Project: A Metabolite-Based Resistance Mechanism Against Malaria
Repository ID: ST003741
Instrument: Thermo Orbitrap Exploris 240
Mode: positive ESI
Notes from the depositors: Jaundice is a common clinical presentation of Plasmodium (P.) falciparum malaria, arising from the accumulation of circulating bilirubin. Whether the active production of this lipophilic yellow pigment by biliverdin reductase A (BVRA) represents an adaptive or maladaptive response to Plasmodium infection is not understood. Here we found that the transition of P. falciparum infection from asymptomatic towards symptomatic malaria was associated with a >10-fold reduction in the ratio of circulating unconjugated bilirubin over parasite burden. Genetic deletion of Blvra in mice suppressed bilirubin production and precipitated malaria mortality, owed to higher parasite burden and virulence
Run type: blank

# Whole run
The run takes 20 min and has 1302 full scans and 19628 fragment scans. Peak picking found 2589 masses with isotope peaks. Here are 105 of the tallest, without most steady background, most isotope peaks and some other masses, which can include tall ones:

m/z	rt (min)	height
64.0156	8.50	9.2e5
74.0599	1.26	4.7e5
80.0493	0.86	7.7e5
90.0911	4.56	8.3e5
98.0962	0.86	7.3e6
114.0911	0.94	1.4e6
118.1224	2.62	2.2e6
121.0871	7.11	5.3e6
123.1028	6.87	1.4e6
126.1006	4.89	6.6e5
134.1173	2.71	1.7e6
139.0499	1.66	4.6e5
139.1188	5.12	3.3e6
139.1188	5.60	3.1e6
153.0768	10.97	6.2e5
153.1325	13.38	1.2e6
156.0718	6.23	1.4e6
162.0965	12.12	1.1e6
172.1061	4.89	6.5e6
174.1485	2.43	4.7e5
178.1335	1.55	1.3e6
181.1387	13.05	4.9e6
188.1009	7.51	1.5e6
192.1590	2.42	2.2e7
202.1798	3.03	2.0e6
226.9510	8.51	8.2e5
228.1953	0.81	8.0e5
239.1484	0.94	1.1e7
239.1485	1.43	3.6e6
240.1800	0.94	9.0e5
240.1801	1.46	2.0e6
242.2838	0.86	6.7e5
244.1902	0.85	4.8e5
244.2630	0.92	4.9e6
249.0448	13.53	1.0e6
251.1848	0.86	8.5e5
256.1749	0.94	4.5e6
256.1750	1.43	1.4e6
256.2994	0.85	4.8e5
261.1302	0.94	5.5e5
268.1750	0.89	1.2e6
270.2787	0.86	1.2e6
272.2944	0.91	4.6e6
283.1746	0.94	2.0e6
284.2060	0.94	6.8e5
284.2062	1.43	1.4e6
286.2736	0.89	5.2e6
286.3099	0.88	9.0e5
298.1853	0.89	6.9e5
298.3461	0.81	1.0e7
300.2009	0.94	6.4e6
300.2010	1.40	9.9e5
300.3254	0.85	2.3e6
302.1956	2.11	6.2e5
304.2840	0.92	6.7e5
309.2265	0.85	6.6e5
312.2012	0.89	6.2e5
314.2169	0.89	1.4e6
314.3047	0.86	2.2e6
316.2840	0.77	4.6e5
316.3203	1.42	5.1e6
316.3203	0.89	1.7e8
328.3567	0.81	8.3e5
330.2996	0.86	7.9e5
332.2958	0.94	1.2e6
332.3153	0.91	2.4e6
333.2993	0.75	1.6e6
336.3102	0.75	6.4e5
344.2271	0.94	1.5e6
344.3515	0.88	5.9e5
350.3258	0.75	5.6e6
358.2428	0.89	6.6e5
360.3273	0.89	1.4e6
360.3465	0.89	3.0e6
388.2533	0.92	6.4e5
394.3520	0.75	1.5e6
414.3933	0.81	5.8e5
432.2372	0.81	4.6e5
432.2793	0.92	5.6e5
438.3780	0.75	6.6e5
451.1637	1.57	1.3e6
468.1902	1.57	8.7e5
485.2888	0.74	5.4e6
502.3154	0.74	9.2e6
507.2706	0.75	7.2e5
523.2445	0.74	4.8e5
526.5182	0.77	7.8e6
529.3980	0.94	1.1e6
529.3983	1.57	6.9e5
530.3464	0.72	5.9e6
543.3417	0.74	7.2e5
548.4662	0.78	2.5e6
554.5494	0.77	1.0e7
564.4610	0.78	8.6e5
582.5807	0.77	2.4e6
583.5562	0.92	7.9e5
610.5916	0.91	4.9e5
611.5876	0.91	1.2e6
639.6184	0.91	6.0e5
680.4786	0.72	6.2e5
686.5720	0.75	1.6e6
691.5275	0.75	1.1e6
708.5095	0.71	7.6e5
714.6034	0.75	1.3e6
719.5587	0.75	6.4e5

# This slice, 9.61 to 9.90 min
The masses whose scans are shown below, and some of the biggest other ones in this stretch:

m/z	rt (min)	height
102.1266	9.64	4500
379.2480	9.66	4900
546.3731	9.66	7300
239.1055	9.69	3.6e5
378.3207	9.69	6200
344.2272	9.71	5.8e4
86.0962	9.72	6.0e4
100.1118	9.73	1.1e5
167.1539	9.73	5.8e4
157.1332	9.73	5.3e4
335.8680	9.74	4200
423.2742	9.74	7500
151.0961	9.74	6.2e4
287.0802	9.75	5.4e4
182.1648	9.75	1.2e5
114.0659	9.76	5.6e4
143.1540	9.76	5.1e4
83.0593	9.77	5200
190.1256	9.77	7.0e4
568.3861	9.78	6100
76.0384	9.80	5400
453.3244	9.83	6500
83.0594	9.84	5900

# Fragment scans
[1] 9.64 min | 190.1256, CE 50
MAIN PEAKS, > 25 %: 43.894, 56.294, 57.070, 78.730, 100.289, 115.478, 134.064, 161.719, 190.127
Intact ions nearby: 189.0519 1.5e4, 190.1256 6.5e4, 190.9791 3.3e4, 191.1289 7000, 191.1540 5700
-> Ion formula C9H20NOS+; adduct and structure open. Much of the strong signal is not assigned to this ion.

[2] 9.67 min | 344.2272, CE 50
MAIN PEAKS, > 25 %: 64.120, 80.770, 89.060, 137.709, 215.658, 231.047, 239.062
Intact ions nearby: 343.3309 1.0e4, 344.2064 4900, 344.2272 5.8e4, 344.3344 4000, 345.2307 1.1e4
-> Tentatively heptaethylene glycol, OCCOCCOCCOCCOCCOCCOCCO or a related isomer (C14H30O8, [M+NH4]+). Much of the strong signal is not assigned to this ion.

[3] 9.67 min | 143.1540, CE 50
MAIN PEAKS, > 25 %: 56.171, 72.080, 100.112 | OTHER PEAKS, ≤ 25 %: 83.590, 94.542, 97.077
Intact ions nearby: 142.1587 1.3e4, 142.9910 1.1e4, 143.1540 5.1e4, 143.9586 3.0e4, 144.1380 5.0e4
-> Likely formula C8H18N2 ([M+H]+, ion C8H19N2+). (p = 0.72).
Peaks:
  m/z 100.112 C6H14N+ (loss of C2H5N)
  m/z 72.080 C4H10N+ (loss of C4H9N)

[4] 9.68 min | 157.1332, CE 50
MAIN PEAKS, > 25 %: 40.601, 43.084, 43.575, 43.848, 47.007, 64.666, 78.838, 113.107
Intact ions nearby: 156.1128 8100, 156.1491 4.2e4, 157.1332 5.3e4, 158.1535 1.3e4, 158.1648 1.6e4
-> Ion formula C8H17N2O+; adduct and structure open. Much of the strong signal is not assigned to this ion.

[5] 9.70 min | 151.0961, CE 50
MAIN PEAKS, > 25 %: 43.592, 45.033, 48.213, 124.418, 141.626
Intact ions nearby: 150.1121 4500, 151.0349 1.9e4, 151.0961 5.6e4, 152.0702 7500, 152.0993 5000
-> Ion formula C6H15O4+; adduct and structure open. This scan alone may not settle the call. Much of the strong signal is not assigned to this ion.

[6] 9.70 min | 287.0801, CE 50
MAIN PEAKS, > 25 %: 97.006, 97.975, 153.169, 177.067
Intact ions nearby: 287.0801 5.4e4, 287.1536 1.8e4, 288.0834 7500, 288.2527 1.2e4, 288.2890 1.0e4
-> Likely formula C9H20O6P2 ([M+H]+, ion C9H21O6P2+). This scan alone may not settle the call. (p = 0.75).
Candidates for C9H20O6P2 [M+H]+, with the chance of each:
  CCC1(COP(C)(=O)OC)COP(C)(=O)OC1 (0.36)
  other (0.64)
Peaks:
  m/z 177.067 C7H14O3P+
  m/z 97.006 CH6O3P+

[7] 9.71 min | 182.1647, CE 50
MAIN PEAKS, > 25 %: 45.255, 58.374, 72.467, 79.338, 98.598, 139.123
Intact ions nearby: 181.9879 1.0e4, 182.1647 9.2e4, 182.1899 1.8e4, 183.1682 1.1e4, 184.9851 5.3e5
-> Ion formula C10H20N3+; adduct and structure open. This scan alone may not settle the call. Much of the strong signal is not assigned to this ion.

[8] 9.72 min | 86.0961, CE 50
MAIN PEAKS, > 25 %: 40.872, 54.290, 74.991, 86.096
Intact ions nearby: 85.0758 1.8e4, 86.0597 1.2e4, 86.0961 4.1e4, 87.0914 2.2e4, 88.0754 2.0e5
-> Ion formula C5H12N+; adduct and structure open. This scan alone may not settle the call.

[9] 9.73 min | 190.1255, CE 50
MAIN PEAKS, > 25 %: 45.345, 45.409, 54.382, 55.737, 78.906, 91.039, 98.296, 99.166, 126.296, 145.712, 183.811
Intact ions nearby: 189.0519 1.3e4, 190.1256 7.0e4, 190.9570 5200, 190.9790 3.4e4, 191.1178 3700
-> Ion formula C9H20NOS+; adduct and structure open. This scan alone may not settle the call. Much of the strong signal is not assigned to this ion.

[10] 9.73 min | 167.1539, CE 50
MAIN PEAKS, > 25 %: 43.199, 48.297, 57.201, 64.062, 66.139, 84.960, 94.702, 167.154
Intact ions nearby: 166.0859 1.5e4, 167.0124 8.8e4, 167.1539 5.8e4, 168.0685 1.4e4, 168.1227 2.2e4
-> Ion formula probably C10H19N2+. This scan alone may not settle the call. Much of the strong signal is not assigned to this ion. The spectrum may be mixed.

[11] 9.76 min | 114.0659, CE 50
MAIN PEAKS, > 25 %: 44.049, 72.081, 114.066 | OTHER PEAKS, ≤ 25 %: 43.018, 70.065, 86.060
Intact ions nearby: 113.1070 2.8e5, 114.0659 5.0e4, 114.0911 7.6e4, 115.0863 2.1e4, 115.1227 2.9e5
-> No annotation. The spectrum may be mixed.

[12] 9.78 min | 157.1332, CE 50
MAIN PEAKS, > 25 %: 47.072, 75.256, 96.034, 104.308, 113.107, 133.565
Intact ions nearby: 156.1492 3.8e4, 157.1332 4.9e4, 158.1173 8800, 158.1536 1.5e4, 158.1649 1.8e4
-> Ion formula probably C8H17N2O+. Much of the strong signal is not assigned to this ion.

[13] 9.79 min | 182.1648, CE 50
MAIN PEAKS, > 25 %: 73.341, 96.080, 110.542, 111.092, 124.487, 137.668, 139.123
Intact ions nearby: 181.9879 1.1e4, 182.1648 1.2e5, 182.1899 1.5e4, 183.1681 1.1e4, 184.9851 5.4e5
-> Likely formula C10H19N3 ([M+H]+, ion C10H20N3+). (p = 0.84).
Peaks:
  m/z 139.123 C8H15N2+ (loss of C2H5N)
  m/z 111.092 C6H11N2+ (loss of C4H9N)
  m/z 96.080 C6H10N+ (loss of C4H10N2)

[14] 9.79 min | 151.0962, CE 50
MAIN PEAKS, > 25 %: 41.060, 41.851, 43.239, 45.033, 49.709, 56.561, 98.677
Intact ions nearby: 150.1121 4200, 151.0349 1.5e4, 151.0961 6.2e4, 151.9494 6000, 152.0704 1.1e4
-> Ion formula C6H15O4+; adduct and structure open. This scan alone may not settle the call. Much of the strong signal is not assigned to this ion.

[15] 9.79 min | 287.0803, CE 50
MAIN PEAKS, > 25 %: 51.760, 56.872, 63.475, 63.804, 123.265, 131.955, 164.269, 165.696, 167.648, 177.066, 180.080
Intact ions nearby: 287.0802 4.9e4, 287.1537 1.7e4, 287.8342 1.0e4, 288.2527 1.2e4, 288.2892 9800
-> Ion formula probably C9H21O6P2+. This scan alone may not settle the call. Much of the strong signal is not assigned to this ion.

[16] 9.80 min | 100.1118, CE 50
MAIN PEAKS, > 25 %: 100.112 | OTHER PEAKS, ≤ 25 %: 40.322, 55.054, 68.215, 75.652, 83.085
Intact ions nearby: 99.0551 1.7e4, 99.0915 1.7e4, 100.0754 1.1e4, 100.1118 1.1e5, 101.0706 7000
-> Ion formula C6H14N+; adduct and structure open. (p = 1.00).
Peaks:
  m/z 100.112 precursor
  m/z 83.085 C6H11+ (loss of NH3)
  m/z 55.054 C4H7+ (loss of C2H7N)

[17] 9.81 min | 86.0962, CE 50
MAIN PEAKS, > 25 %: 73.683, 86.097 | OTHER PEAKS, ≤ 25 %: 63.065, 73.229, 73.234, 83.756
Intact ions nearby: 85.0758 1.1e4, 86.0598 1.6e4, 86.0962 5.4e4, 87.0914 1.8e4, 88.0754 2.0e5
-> Ion formula C5H12N+; adduct and structure open. This scan alone may not settle the call. Much of the strong signal is not assigned to this ion.

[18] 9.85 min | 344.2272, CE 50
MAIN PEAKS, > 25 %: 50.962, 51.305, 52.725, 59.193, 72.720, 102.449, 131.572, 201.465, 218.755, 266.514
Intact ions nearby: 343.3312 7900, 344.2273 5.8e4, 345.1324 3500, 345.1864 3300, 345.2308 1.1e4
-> Ion formula probably C14H34NO8+. This scan alone may not settle the call. Much of the strong signal is not assigned to this ion.

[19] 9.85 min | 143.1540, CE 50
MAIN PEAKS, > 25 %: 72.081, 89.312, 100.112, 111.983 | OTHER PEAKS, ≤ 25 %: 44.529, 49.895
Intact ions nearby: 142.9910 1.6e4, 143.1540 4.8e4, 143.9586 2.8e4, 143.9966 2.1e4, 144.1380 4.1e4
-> Likely formula C8H18N2 ([M+H]+, ion C8H19N2+). (p = 0.89).
Peaks:
  m/z 100.112 C6H14N+ (loss of C2H5N)
  m/z 72.081 C4H10N+ (loss of C4H9N)

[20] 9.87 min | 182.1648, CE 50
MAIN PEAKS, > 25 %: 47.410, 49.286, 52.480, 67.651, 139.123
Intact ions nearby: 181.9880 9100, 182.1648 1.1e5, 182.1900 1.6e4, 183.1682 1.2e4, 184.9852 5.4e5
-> Ion formula C10H20N3+; adduct and structure open. This scan alone may not settle the call. Much of the strong signal is not assigned to this ion.

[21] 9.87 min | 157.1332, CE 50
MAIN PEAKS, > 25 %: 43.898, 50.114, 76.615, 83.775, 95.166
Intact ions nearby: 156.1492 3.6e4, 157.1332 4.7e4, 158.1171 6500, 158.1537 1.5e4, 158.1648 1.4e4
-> Ion formula C8H17N2O+; adduct and structure open. This scan alone may not settle the call. Much of the strong signal is not assigned to this ion.

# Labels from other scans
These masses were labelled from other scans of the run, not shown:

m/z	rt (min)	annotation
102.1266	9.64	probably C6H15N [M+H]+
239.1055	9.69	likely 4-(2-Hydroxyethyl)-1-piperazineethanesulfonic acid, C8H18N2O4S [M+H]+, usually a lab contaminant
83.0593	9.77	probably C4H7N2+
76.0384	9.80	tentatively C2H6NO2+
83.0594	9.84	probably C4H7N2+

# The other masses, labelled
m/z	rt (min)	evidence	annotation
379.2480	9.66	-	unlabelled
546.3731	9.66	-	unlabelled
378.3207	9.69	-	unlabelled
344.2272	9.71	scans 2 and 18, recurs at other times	tentatively heptaethylene glycol or an isomer, C14H30O8 [M+NH4]+ (the spectrum may be mixed), usually a lab contaminant (perhaps background, or a peak's tail)
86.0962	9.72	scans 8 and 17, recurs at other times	probably C5H12N+ (perhaps background, or a peak's tail)
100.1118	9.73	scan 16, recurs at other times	C6H14N+ (perhaps background, or a peak's tail)
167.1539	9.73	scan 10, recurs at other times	tentatively C10H19N2+ (the spectrum may be mixed) (perhaps background, or a peak's tail)
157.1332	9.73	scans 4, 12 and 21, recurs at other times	probably C8H17N2O+ (the spectrum may be mixed) (perhaps background, or a peak's tail)
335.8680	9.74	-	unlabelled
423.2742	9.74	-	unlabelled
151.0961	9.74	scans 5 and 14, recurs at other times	probably C6H15O4+ (the spectrum may be mixed) (perhaps background, or a peak's tail)
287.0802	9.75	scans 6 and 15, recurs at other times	probably C9H20O6P2 [M+H]+ (perhaps background, or a peak's tail)
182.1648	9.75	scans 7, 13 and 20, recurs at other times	probably C10H19N3 [M+H]+ (perhaps background, or a peak's tail)
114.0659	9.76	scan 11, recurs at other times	unlabelled (perhaps background, or a peak's tail)
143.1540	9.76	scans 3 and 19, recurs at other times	probably C8H18N2 [M+H]+ (perhaps background, or a peak's tail)
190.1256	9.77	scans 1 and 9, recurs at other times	probably C9H20NOS+ (the spectrum may be mixed) (perhaps background, or a peak's tail)
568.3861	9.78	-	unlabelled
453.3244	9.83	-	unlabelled